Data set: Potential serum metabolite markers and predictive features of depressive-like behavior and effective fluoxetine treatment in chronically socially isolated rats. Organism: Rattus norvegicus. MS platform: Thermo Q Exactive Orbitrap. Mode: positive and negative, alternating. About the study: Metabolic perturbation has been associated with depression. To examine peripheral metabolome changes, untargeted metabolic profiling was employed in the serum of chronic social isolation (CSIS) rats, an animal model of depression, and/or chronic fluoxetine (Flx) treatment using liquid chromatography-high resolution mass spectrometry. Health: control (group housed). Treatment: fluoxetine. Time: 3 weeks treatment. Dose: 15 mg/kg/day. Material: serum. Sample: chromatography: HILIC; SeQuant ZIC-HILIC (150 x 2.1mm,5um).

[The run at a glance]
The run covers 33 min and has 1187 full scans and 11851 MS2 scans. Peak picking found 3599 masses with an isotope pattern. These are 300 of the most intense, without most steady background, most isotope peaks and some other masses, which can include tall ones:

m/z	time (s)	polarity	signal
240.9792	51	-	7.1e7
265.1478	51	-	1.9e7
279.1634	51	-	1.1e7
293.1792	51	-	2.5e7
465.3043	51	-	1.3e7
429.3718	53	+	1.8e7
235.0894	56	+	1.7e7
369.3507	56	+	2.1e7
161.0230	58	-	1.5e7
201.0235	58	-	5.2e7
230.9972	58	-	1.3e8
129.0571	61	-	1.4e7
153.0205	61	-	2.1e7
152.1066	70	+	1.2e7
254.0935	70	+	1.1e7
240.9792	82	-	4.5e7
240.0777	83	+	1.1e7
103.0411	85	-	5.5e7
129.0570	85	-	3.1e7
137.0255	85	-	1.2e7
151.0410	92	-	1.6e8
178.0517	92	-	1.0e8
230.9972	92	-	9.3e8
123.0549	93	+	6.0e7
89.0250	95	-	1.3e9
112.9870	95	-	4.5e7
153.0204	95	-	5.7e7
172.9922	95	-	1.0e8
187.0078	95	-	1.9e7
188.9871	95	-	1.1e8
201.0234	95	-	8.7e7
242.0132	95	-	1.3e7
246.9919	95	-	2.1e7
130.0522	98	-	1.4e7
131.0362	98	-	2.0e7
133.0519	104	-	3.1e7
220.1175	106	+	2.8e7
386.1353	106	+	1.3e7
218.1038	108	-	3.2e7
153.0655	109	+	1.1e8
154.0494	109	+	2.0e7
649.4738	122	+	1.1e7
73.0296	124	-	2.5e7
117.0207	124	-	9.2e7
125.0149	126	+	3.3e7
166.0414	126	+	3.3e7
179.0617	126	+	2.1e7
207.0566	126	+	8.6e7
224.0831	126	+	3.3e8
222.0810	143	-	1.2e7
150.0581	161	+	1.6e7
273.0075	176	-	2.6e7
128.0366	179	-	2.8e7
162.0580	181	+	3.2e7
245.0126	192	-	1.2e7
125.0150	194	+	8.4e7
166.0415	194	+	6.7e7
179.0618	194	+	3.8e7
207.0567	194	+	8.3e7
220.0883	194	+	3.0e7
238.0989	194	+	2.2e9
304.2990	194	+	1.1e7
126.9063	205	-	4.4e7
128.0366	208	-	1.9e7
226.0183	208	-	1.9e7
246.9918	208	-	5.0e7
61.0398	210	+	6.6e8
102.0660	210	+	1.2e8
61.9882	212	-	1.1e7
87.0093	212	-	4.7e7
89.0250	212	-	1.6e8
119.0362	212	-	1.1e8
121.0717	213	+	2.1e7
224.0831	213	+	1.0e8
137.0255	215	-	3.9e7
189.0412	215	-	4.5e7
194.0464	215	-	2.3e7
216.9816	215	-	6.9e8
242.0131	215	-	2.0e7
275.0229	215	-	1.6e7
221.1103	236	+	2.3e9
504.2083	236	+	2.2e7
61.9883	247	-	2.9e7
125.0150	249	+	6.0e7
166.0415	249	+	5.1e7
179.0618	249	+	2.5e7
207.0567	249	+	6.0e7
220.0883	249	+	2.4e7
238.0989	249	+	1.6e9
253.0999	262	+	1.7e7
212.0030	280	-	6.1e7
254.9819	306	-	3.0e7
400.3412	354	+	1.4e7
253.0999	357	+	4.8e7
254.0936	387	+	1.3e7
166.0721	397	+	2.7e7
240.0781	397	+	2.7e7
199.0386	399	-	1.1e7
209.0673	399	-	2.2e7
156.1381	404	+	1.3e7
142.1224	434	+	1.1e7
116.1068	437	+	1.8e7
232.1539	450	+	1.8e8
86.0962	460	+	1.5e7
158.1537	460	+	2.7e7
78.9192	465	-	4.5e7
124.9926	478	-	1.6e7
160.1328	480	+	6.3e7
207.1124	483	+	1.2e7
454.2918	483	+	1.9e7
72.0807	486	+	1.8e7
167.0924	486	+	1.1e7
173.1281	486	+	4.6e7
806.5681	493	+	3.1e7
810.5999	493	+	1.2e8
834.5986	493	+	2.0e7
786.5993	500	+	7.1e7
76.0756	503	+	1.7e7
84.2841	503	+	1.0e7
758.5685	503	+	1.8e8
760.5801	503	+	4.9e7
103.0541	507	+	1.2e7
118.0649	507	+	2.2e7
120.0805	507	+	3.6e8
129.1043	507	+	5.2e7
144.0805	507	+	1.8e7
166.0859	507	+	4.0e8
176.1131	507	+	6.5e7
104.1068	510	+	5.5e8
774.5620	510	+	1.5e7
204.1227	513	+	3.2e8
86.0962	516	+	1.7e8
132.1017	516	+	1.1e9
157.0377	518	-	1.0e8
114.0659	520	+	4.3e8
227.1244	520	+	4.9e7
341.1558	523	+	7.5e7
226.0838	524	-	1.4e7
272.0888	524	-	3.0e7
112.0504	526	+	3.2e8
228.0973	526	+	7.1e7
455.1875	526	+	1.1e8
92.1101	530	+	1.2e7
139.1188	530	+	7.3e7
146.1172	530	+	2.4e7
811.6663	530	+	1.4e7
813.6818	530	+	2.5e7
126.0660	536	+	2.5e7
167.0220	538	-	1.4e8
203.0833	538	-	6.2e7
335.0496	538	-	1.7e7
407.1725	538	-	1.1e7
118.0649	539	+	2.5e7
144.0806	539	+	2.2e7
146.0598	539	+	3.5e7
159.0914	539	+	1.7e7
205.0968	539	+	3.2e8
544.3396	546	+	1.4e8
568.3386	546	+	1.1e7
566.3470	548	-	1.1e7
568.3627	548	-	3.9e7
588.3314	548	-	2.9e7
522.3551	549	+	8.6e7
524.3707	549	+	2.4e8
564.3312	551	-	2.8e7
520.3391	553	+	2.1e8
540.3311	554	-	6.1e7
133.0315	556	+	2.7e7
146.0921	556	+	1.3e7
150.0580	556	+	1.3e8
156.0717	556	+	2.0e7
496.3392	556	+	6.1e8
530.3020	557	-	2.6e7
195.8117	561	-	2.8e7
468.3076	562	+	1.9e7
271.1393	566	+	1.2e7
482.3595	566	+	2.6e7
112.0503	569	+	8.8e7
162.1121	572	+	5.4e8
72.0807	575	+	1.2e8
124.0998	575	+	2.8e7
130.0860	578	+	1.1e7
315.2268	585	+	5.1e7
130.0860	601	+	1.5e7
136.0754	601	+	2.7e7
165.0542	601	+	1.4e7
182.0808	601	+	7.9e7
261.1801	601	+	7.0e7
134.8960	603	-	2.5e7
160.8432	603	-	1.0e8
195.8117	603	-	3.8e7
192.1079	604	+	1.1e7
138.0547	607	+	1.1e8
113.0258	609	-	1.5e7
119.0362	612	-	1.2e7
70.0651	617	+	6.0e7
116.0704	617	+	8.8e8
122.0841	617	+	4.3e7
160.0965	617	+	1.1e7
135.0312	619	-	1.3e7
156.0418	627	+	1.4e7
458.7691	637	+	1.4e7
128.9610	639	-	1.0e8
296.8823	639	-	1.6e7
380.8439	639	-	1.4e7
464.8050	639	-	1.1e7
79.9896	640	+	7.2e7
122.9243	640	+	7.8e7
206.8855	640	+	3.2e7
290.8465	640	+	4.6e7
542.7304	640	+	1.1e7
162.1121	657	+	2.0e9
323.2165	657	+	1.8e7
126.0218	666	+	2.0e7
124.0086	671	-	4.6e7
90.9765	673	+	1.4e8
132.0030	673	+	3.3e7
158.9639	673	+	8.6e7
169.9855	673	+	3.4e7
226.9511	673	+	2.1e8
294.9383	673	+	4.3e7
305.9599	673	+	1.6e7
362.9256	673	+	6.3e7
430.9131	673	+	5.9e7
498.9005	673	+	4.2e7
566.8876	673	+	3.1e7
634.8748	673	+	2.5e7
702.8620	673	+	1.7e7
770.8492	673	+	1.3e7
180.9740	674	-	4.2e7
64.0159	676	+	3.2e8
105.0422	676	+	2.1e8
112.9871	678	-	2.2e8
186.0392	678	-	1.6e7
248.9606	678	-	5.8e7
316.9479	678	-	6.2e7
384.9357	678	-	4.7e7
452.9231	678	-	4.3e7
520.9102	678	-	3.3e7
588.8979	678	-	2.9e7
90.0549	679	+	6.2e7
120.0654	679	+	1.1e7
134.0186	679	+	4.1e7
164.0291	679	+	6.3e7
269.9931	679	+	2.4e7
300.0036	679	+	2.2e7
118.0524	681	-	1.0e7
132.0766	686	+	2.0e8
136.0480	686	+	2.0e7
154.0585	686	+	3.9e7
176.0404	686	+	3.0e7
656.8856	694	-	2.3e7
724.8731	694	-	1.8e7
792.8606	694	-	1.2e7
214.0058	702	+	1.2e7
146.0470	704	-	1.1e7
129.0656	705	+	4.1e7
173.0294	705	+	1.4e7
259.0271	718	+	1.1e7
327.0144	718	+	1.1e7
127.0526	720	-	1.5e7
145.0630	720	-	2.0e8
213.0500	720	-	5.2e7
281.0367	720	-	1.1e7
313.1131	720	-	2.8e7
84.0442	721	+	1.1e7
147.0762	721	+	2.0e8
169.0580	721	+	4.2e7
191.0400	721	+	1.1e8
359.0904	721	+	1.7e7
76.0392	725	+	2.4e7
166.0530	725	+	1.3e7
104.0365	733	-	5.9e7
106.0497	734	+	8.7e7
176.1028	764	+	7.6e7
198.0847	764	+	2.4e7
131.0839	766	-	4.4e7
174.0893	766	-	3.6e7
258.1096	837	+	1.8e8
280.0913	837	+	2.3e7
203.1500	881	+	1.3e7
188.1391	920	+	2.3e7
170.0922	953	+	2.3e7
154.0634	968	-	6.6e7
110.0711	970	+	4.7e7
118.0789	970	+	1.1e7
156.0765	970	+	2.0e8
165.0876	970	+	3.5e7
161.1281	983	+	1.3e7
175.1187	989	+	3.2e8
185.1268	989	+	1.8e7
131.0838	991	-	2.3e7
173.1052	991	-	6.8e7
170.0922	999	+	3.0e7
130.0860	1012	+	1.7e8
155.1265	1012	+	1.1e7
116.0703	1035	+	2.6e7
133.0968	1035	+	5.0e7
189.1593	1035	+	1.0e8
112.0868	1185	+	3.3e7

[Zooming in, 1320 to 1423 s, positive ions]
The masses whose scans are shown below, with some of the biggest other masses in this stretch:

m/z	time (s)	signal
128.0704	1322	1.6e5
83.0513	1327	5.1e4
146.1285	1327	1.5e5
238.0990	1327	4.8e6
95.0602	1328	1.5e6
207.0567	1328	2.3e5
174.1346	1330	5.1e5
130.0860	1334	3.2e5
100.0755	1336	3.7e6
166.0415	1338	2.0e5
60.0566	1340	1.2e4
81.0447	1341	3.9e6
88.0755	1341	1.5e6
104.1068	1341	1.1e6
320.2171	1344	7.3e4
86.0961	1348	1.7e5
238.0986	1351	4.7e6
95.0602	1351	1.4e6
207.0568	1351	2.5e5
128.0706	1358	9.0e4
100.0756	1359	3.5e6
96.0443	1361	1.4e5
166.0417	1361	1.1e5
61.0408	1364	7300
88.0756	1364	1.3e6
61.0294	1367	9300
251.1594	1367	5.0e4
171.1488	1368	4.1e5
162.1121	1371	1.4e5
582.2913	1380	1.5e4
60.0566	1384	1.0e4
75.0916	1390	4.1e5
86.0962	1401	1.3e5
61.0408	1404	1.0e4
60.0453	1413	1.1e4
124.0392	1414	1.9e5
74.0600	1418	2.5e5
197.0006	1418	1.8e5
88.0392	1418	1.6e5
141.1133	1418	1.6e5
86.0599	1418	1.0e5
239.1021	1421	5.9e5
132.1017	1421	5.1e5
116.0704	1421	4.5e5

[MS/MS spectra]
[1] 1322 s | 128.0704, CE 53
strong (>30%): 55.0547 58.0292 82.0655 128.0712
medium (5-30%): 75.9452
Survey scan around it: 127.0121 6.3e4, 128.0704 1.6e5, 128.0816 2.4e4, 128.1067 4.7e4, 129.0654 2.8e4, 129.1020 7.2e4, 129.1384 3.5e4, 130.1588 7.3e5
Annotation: The ion is C6H10NO2+. (p = 0.99).
Assigned peaks:
128.0712 = precursor
82.0655 = C5H8N+ (CH2O2 lost)
58.0292 = C2H4NO+ (C4H6O lost)
55.0547 = C4H7+ (C2H3NO2 lost)

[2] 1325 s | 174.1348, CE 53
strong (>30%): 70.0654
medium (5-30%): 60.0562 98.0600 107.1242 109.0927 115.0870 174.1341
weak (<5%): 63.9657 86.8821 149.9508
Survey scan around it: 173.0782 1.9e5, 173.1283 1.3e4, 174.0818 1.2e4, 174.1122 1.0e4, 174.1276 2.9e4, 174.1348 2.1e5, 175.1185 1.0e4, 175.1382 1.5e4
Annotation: Ion C6H16N5O+, likely [M+H]+ of C6H15N5O; structure open. (p = 0.95).
Assigned peaks:
174.1341 = precursor
115.0870 = C5H11N2O+ (CH5N3 lost)
70.0654 = C4H8N+ (C2H8N4O lost)
Ranked candidates for C6H15N5O [M+H]+:
2-amino-5-carbamimidamidopentanimidic acid, N=C(N)NCCCC(N)C(N)=O: 44%
something else: 56%

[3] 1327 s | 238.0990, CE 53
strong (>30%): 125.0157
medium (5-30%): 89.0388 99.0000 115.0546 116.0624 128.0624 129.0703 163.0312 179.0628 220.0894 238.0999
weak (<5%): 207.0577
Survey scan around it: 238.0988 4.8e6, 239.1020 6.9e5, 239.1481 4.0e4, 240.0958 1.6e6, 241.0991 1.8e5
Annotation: [M+H]+ of Ketamine (C13H16ClNO); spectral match. CNC1(c2ccccc2Cl)CCCCC1=O. Belongs to Benzenoids / Benzene and substituted derivatives.
Assigned peaks:
238.0999 = precursor
163.0312 = C10H8Cl+ (C3H9NO lost)
129.0703 = C10H9+ (C3H8ClNO lost)
128.0624 = C10H8+•
125.0157 = C7H6Cl+ chlorobenzyl
115.0546 = C9H7+ (C4H10ClNO lost)
99.0000 = C5H4Cl+ (C8H13NO lost)
89.0388 = C7H5+ (C6H12ClNO lost)

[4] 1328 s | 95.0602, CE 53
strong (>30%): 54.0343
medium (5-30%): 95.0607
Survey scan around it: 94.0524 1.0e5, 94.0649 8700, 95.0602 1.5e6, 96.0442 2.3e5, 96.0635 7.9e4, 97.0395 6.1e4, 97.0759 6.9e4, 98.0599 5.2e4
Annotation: The ion is C5H7N2+. (p = 0.99).
Assigned peaks:
95.0607 = precursor
54.0343 = C3H4N+ (C2H3N lost)

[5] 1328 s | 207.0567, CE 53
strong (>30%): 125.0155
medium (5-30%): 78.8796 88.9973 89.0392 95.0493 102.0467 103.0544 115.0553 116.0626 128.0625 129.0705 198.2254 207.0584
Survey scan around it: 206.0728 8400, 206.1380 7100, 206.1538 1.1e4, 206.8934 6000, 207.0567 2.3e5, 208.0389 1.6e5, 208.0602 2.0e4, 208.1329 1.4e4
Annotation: The ion is C12H12ClO+. (p = 0.99).
Assigned peaks:
207.0584 = precursor
129.0705 = C10H9+ (C2H3ClO lost)
128.0625 = C10H8+•
125.0155 = C7H6Cl+ (C5H6O lost)
116.0626 = C9H8+•
115.0553 = C9H7+ (C3H5ClO lost)
103.0544 = C8H7+ (C4H5ClO lost)
102.0467 = C8H6+•
95.0493 = C6H7O+ (C6H5Cl lost)
89.0392 = C7H5+ (C5H7ClO lost)
Ranked candidates for C12H13ClO2 [M+H-H2O]+:
2-(2-chlorophenyl)-2-hydroxycyclohexan-1-one, O=C1CCCCC1(O)c1ccccc1Cl: 15%
something else: 85%

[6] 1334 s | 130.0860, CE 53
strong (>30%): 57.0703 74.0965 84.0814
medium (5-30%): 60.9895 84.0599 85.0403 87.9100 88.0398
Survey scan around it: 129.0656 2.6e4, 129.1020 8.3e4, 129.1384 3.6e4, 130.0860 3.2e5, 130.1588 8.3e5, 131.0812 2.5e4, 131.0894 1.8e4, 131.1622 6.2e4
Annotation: Ion C6H12NO2+, likely [M+H]+ of C6H11NO2; structure open. (p = 0.91).
Assigned peaks:
88.0398 = C3H6NO2+ (C3H6 lost)
84.0814 = C5H10N+ (CH2O2 lost)
74.0965 = C4H12N+ (C2O2 lost)
57.0703 = C4H9+ (C2H3NO2 lost)
Ranked candidates for C6H11NO2 [M+H]+:
Pipecolic acid, O=C(O)C1CCCCN1: 21%
2-imino-4-methylpentanoic acid, CC(C)CC(=N)C(=O)O: 3%
something else: 76%

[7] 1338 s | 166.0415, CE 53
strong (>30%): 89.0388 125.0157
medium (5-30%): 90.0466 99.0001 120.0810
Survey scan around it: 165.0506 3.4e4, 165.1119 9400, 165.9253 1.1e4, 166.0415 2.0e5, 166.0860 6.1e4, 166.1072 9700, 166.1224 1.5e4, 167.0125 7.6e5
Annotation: The ion is C9H9ClN+. (p = 0.99). Likely class: Benzene and substituted derivatives.
Assigned peaks:
125.0157 = C7H6Cl+ (C2H3N lost)
99.0001 = C5H4Cl+ (C4H5N lost)
90.0466 = C7H6+•
89.0388 = C7H5+ (C2H4ClN lost)

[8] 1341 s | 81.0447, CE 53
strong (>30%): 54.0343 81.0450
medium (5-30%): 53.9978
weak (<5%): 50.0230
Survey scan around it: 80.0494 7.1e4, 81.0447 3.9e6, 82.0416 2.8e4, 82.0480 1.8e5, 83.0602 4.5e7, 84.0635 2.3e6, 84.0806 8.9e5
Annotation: The ion is C4H5N2+. (p = 0.99).
Assigned peaks:
81.0450 = precursor
54.0343 = C3H4N+ (HCN lost)
Ranked candidates for C4H4N2 [M+H]+:
Pyrimidine, c1cncnc1: 14%
Pyrazine, c1cnccn1: 8%
Pyridazine, c1ccnnc1: 3%
something else: 75%

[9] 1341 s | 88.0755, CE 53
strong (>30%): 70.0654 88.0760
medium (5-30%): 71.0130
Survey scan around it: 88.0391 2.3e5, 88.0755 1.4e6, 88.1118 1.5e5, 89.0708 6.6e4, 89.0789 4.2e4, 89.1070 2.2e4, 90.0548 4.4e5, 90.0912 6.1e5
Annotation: Ion C4H10NO+, likely [M+H]+ of C4H9NO; structure open. (p = 0.93).
Assigned peaks:
88.0760 = precursor
70.0654 = C4H8N+ (H2O lost)
Ranked candidates for C4H9NO [M+H]+:
2-(1-Aziridinyl)ethanol, OCCN1CC1: 17%
pyrrolidin-3-ol, OC1CCNC1: 6%
Morpholine, C1COCCN1: 6%
3-aminobutan-2-one, CC(=O)C(C)N: 4%
something else: 67%

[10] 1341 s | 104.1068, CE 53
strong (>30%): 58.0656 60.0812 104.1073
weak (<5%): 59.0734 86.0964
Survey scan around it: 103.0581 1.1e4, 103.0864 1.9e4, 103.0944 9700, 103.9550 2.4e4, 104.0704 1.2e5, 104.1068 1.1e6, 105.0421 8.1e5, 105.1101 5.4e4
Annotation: The ion is C5H14NO+. (p = 1.00). Likely class: Organonitrogen compounds.
Assigned peaks:
104.1073 = precursor
86.0964 = C5H12N+ (H2O lost)
60.0812 = C3H10N+ (C2H4O lost)
58.0656 = C3H8N+ (C2H6O lost)

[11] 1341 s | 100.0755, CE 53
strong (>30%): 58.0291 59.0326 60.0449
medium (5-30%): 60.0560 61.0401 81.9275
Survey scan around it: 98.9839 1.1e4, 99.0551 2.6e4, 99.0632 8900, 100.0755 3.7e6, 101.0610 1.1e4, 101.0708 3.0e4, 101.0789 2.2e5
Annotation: The ion is C5H10NO+. (p = 1.00).
Assigned peaks:
60.0449 = C2H6NO+ (C3H4 lost)
58.0291 = C2H4NO+ (C3H6 lost)

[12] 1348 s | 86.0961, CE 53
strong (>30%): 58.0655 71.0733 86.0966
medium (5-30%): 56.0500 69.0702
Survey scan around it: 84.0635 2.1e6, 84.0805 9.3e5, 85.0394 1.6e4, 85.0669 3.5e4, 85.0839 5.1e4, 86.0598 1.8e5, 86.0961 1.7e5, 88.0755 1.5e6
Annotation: The ion is C5H12N+. (p = 1.00). Likely class: Organonitrogen compounds.
Assigned peaks:
86.0966 = precursor
69.0702 = C5H9+ (NH3 lost)
58.0655 = C3H8N+ (C2H4 lost)
56.0500 = C3H6N+ (C2H6 lost)

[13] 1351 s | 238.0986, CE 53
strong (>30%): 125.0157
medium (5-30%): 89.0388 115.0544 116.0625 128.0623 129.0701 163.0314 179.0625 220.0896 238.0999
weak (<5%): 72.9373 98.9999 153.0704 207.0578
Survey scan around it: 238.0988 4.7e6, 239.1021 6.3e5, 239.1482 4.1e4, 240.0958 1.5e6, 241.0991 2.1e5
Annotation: Neutral formula C13H16ClNO ([M+H]+); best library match Ketamine, SMILES CNC1(c2ccccc2Cl)CCCCC1=O. (Benzene and substituted derivatives).
Assigned peaks:
238.0999 = precursor
163.0314 = C10H8Cl+ (C3H9NO lost)
129.0701 = C10H9+ (C3H8ClNO lost)
128.0623 = C10H8+•
125.0157 = C7H6Cl+ chlorobenzyl
115.0544 = C9H7+ (C4H10ClNO lost)
98.9999 = C5H4Cl+ (C8H13NO lost)
89.0388 = C7H5+ (C6H12ClNO lost)

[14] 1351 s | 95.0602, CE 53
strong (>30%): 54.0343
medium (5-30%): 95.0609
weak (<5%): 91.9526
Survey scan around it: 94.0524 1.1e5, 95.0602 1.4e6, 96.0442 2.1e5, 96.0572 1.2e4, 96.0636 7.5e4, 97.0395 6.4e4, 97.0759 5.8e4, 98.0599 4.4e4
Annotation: The ion is C5H7N2+. (p = 1.00).
Assigned peaks:
95.0609 = precursor
54.0343 = C3H4N+ (C2H3N lost)

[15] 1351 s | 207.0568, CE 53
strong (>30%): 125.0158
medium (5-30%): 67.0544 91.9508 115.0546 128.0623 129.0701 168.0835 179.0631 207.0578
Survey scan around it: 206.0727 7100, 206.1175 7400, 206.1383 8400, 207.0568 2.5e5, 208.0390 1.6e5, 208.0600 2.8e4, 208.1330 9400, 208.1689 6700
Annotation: The ion is C12H12ClO+. (p = 0.99).
Assigned peaks:
207.0578 = precursor
179.0631 = C11H12Cl+ (CO lost)
129.0701 = C10H9+ (C2H3ClO lost)
128.0623 = C10H8+•
125.0158 = C7H6Cl+ (C5H6O lost)
115.0546 = C9H7+ (C3H5ClO lost)
67.0544 = C5H7+ (C7H5ClO lost)

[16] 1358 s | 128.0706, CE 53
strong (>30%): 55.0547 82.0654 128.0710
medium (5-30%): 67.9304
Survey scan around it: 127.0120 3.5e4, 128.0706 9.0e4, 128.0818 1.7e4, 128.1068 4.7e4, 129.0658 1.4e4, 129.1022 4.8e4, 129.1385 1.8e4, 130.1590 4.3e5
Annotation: The ion is C6H10NO2+. (p = 0.97).
Assigned peaks:
128.0710 = precursor
82.0654 = C5H8N+ (CH2O2 lost)
55.0547 = C4H7+ (C2H3NO2 lost)
Ranked candidates for C6H9NO2 [M+H]+:
2,3,4,5-tetrahydropyridine-2-carboxylic acid, O=C(O)C1CCCC=N1: 24%
4-Methylene-proline, C=C1CNC(C(=O)O)C1: 11%
3-azabicyclo[3.1.0]hexane-2-carboxylic acid, O=C(O)C1NCC2CC21: 7%
something else: 58%

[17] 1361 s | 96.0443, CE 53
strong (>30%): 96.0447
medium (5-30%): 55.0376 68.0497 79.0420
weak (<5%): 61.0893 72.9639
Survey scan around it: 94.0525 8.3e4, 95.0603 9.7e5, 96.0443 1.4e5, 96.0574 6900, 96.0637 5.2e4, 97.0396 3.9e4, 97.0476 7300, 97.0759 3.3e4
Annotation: Tentatively Pyridine-N-oxide, [O-][n+]1ccccc1 (C5H5NO, [M+H]+). (p = 0.54).
Assigned peaks:
96.0447 = precursor
79.0420 = C5H5N+•
68.0497 = C4H6N+ (CO lost)
Ranked candidates for C5H5NO [M+H]+:
Pyridine-N-oxide, [O-][n+]1ccccc1: 54%
N-cyclopenta-2,4-dien-1-ylidenehydroxylamine, ON=C1C=CC=C1: 10%
something else: 36%

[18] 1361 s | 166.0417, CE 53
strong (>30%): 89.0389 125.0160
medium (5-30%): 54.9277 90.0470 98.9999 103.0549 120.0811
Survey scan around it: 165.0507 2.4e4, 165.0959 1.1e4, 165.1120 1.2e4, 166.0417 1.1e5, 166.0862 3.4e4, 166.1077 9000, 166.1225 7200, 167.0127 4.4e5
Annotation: The ion is C9H9ClN+. (p = 0.99). Likely class: Benzene and substituted derivatives.
Assigned peaks:
125.0160 = C7H6Cl+ (C2H3N lost)
103.0549 = C8H7+ (CH2ClN lost)
98.9999 = C5H4Cl+ (C4H5N lost)
90.0470 = C7H6+•
89.0389 = C7H5+ (C2H4ClN lost)

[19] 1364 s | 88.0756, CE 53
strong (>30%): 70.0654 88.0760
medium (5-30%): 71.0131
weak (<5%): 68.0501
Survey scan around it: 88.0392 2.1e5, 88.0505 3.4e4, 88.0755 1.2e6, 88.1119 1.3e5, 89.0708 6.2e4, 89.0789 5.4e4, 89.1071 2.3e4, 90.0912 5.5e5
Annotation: Ion C4H10NO+, likely [M+H]+ of C4H9NO; structure open. (p = 0.93).
Assigned peaks:
88.0760 = precursor
70.0654 = C4H8N+ (H2O lost)
Ranked candidates for C4H9NO [M+H]+:
2-(1-Aziridinyl)ethanol, OCCN1CC1: 17%
pyrrolidin-3-ol, OC1CCNC1: 6%
Morpholine, C1COCCN1: 6%
3-aminobutan-2-one, CC(=O)C(C)N: 4%
something else: 67%

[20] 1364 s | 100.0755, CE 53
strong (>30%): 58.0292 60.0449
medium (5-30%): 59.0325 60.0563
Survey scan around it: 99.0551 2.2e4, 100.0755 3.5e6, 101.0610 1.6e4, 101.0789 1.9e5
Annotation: The ion is C5H10NO+. (p = 1.00).
Assigned peaks:
60.0449 = C2H6NO+ (C3H4 lost)
58.0292 = C2H4NO+ (C3H6 lost)

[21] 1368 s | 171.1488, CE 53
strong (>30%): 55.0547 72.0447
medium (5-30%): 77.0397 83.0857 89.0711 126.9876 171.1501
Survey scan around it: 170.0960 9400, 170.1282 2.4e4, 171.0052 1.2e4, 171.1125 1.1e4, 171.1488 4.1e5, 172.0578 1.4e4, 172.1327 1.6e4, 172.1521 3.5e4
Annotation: Ion C9H19N2O+, likely [M+H]+ of C9H18N2O; structure open. (p = 0.97).
Assigned peaks:
171.1501 = precursor
89.0711 = C3H9N2O+ (C6H10 lost)
83.0857 = C6H11+ (C3H8N2O lost)
77.0397 = C6H5+
72.0447 = C3H6NO+ (C6H13N lost)
55.0547 = C4H7+ (C5H12N2O lost)
Ranked candidates for C9H18N2O [M+H]+:
3-Cyclohexyl-1,1-dimethylurea, CN(C)C(=O)NC1CCCCC1: 40%
something else: 60%

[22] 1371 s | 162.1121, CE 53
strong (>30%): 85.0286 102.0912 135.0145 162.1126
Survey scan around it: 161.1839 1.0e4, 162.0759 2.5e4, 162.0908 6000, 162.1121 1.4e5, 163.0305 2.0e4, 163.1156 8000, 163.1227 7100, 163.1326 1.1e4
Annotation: The ion is C7H16NO3+. (p = 1.00).
Assigned peaks:
162.1126 = precursor
102.0912 = C5H12NO+ (C2H4O2 lost)
85.0286 = C4H5O2+

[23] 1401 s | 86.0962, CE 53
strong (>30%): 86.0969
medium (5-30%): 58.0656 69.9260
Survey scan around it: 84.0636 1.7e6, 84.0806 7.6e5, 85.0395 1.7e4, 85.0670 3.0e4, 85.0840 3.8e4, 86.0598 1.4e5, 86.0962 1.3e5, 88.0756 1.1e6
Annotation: The ion is C5H12N+. A better scan would help confirm this. (p = 0.97) The spectrum may be mixed.
Assigned peaks:
86.0969 = precursor
58.0656 = C3H8N+ (C2H4 lost)
Ranked candidates:
N,N-dimethylcyclopropanamine, CN(C)C1CC1 as [M+H]+: 7%
2-ethyl-3-methylaziridine, CCC1NC1C as [M+H]+: 4%
1-(dimethylamino)propan-2-ol, CC(O)CN(C)C as [M+H-H2O]+: 3%
something else: 86%

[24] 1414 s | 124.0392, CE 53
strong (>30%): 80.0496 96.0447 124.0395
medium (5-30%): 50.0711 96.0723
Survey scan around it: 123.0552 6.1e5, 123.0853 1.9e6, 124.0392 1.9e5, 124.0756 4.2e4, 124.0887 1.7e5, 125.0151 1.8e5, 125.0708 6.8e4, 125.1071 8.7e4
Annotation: Ion C6H6NO2+, likely [M+H]+ of C6H5NO2; structure open. (p = 0.93). Likely class: Pyridines and derivatives.
Assigned peaks:
124.0395 = precursor
96.0447 = C5H6NO+ (CO lost)
80.0496 = C5H6N+ (CO2 lost)
Ranked candidates for C6H5NO2 [M+H]+:
nicotinic acid, O=C(O)c1cccnc1: 48%
Isonicotinic acid, O=C(O)c1ccncc1: 24%
something else: 28%

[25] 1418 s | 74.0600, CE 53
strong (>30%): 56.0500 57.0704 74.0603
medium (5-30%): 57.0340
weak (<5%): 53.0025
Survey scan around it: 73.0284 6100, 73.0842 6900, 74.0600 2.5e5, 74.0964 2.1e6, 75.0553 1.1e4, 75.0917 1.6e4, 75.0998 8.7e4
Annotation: Ion C3H8NO+, likely [M+H]+ of C3H7NO; structure open. The spectrum may be mixed.

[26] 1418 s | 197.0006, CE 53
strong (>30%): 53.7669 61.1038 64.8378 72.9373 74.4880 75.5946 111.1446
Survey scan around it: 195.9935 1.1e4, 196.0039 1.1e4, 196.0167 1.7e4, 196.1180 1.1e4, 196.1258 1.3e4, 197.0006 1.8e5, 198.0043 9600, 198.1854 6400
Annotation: Likely inorganic or metal-containing ion. A better scan would help confirm this. (p = 0.78)

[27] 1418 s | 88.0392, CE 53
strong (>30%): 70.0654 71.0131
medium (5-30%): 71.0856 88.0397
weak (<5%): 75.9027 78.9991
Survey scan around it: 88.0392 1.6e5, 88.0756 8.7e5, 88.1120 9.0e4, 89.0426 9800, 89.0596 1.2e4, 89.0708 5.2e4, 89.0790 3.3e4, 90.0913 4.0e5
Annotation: The ion is C3H6NO2+. The spectrum may be mixed.

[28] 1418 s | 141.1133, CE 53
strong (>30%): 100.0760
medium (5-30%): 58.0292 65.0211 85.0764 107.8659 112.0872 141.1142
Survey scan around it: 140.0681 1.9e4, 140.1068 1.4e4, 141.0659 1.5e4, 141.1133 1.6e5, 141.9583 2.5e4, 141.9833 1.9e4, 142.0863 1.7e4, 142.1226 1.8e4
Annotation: The ion is C6H13N4+. Some main peaks are unassigned, so the spectrum may be mixed.

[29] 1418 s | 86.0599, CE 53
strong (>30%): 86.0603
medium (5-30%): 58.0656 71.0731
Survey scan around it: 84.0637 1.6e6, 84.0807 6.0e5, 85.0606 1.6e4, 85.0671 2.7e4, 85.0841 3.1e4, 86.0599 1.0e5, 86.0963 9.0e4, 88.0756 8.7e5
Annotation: Ion C4H8NO+, likely [M+H]+ of C4H7NO; structure open. (p = 0.89).
Assigned peaks:
86.0603 = precursor
58.0656 = C3H8N+ (CO lost)
Ranked candidates for C4H7NO [M+H]+:
2-Pyrrolidinone, OC1=NCCC1: 9%
1,3-dimethylaziridin-2-one, CC1C(=O)N1C: 7%
1-(aziridin-1-yl)ethanone, CC(=O)N1CC1: 6%
something else: 78%

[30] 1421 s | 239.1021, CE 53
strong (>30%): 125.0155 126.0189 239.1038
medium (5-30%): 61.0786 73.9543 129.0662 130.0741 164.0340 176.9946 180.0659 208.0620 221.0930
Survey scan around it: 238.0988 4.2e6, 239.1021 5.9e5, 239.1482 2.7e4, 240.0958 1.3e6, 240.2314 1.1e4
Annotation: The ion is C13H17ClNO+. What was isolated is the M+1 isotope of that ion.

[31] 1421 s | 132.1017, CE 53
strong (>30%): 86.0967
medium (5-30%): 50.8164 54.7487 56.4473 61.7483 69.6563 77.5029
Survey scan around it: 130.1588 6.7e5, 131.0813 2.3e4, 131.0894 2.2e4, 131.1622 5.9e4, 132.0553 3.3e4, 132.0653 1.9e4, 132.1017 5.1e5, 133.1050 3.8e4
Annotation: Ion C6H14NO2+, likely [M+H]+ of C6H13NO2; structure open. (p = 0.93). Likely class: Carboxylic acids and derivatives. A better scan would help confirm this.
Assigned peaks:
86.0967 = C5H12N+ (CH2O2 lost)
Ranked candidates for C6H13NO2 [M+H]+:
Leucine, CC(C)CC(N)C(=O)O: 45%
Isoleucine, CCC(C)C(N)C(=O)O: 6%
something else: 49%

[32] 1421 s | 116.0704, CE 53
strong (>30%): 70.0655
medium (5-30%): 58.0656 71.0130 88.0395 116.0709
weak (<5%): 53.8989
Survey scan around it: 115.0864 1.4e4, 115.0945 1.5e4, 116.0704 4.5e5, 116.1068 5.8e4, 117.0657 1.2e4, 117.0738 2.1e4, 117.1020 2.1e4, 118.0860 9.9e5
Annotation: Tentatively Proline, O=C(O)C1CCCN1 (C5H9NO2, [M+H]+). (p = 0.59). Likely class: Carboxylic acids and derivatives.
Assigned peaks:
116.0709 = precursor
88.0395 = C3H6NO2+ (C2H4 lost)
71.0130 = C3H3O2+ (C2H7N lost)
70.0655 = C4H8N+ (CH2O2 lost)
58.0656 = C3H8N+ (C2H2O2 lost)
Ranked candidates for C5H9NO2 [M+H]+:
Proline, O=C(O)C1CCCN1: 59%
something else: 41%

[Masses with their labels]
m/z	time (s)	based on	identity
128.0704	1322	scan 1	C6H10NO2+
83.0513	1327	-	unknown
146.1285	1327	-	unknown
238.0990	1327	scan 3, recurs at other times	putatively Ketamine, C13H16ClNO [M+H]+ (perhaps background, or a peak's tail)
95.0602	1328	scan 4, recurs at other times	C5H7N2+ (perhaps background, or a peak's tail)
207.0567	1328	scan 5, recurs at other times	C12H12ClO+ (perhaps background, or a peak's tail)
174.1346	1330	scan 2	probably C6H15N5O [M+H]+
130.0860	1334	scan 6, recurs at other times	probably C6H11NO2 [M+H]+ (perhaps background, or a peak's tail)
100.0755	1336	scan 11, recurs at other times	C5H10NO+ (perhaps background, or a peak's tail)
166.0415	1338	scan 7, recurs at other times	C9H9ClN+ (perhaps background, or a peak's tail)
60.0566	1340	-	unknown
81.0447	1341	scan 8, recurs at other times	C4H5N2+ (perhaps background, or a peak's tail)
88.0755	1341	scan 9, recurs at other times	probably C4H9NO [M+H]+ (perhaps background, or a peak's tail)
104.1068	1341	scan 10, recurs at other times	C5H14NO+ (perhaps background, or a peak's tail)
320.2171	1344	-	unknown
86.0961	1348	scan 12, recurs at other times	C5H12N+ (perhaps background, or a peak's tail)
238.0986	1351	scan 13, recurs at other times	putatively Ketamine, C13H16ClNO [M+H]+ (perhaps background, or a peak's tail)
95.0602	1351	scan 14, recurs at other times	C5H7N2+ (perhaps background, or a peak's tail)
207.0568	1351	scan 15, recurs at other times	C12H12ClO+ (perhaps background, or a peak's tail)
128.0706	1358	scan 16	C6H10NO2+
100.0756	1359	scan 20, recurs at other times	C5H10NO+ (perhaps background, or a peak's tail)
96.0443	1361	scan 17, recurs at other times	tentatively Pyridine-N-oxide, C5H5NO [M+H]+ (perhaps background, or a peak's tail)
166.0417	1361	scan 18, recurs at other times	C9H9ClN+ (perhaps background, or a peak's tail)
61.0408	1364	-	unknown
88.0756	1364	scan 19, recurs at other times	probably C4H9NO [M+H]+ (perhaps background, or a peak's tail)
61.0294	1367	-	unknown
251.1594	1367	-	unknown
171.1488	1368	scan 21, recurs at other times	probably C9H18N2O [M+H]+ (perhaps background, or a peak's tail)
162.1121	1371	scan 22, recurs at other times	C7H16NO3+ (perhaps background, or a peak's tail)
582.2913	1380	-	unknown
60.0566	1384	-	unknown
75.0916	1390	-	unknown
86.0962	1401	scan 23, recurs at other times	probably C5H12N+ (the spectrum may be mixed) (perhaps background, or a peak's tail)
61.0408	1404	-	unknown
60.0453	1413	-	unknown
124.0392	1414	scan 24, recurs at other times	probably C6H5NO2 [M+H]+ (perhaps background, or a peak's tail)
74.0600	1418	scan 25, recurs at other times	probably C3H7NO [M+H]+ (the spectrum may be mixed) (perhaps background, or a peak's tail)
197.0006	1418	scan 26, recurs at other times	probably an inorganic or metal-containing ion (perhaps background, or a peak's tail)
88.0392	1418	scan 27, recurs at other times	probably C3H6NO2+ (the spectrum may be mixed) (perhaps background, or a peak's tail)
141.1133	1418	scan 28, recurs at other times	probably C6H13N4+ (the spectrum may be mixed) (perhaps background, or a peak's tail)
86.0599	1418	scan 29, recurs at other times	probably C4H7NO [M+H]+ (perhaps background, or a peak's tail)
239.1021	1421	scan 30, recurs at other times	perhaps an isotope peak of C13H17ClNO+ (perhaps background, or a peak's tail)
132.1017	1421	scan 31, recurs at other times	probably C6H13NO2 [M+H]+ (perhaps background, or a peak's tail)
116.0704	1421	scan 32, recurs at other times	tentatively Proline, C5H9NO2 [M+H]+ (perhaps background, or a peak's tail)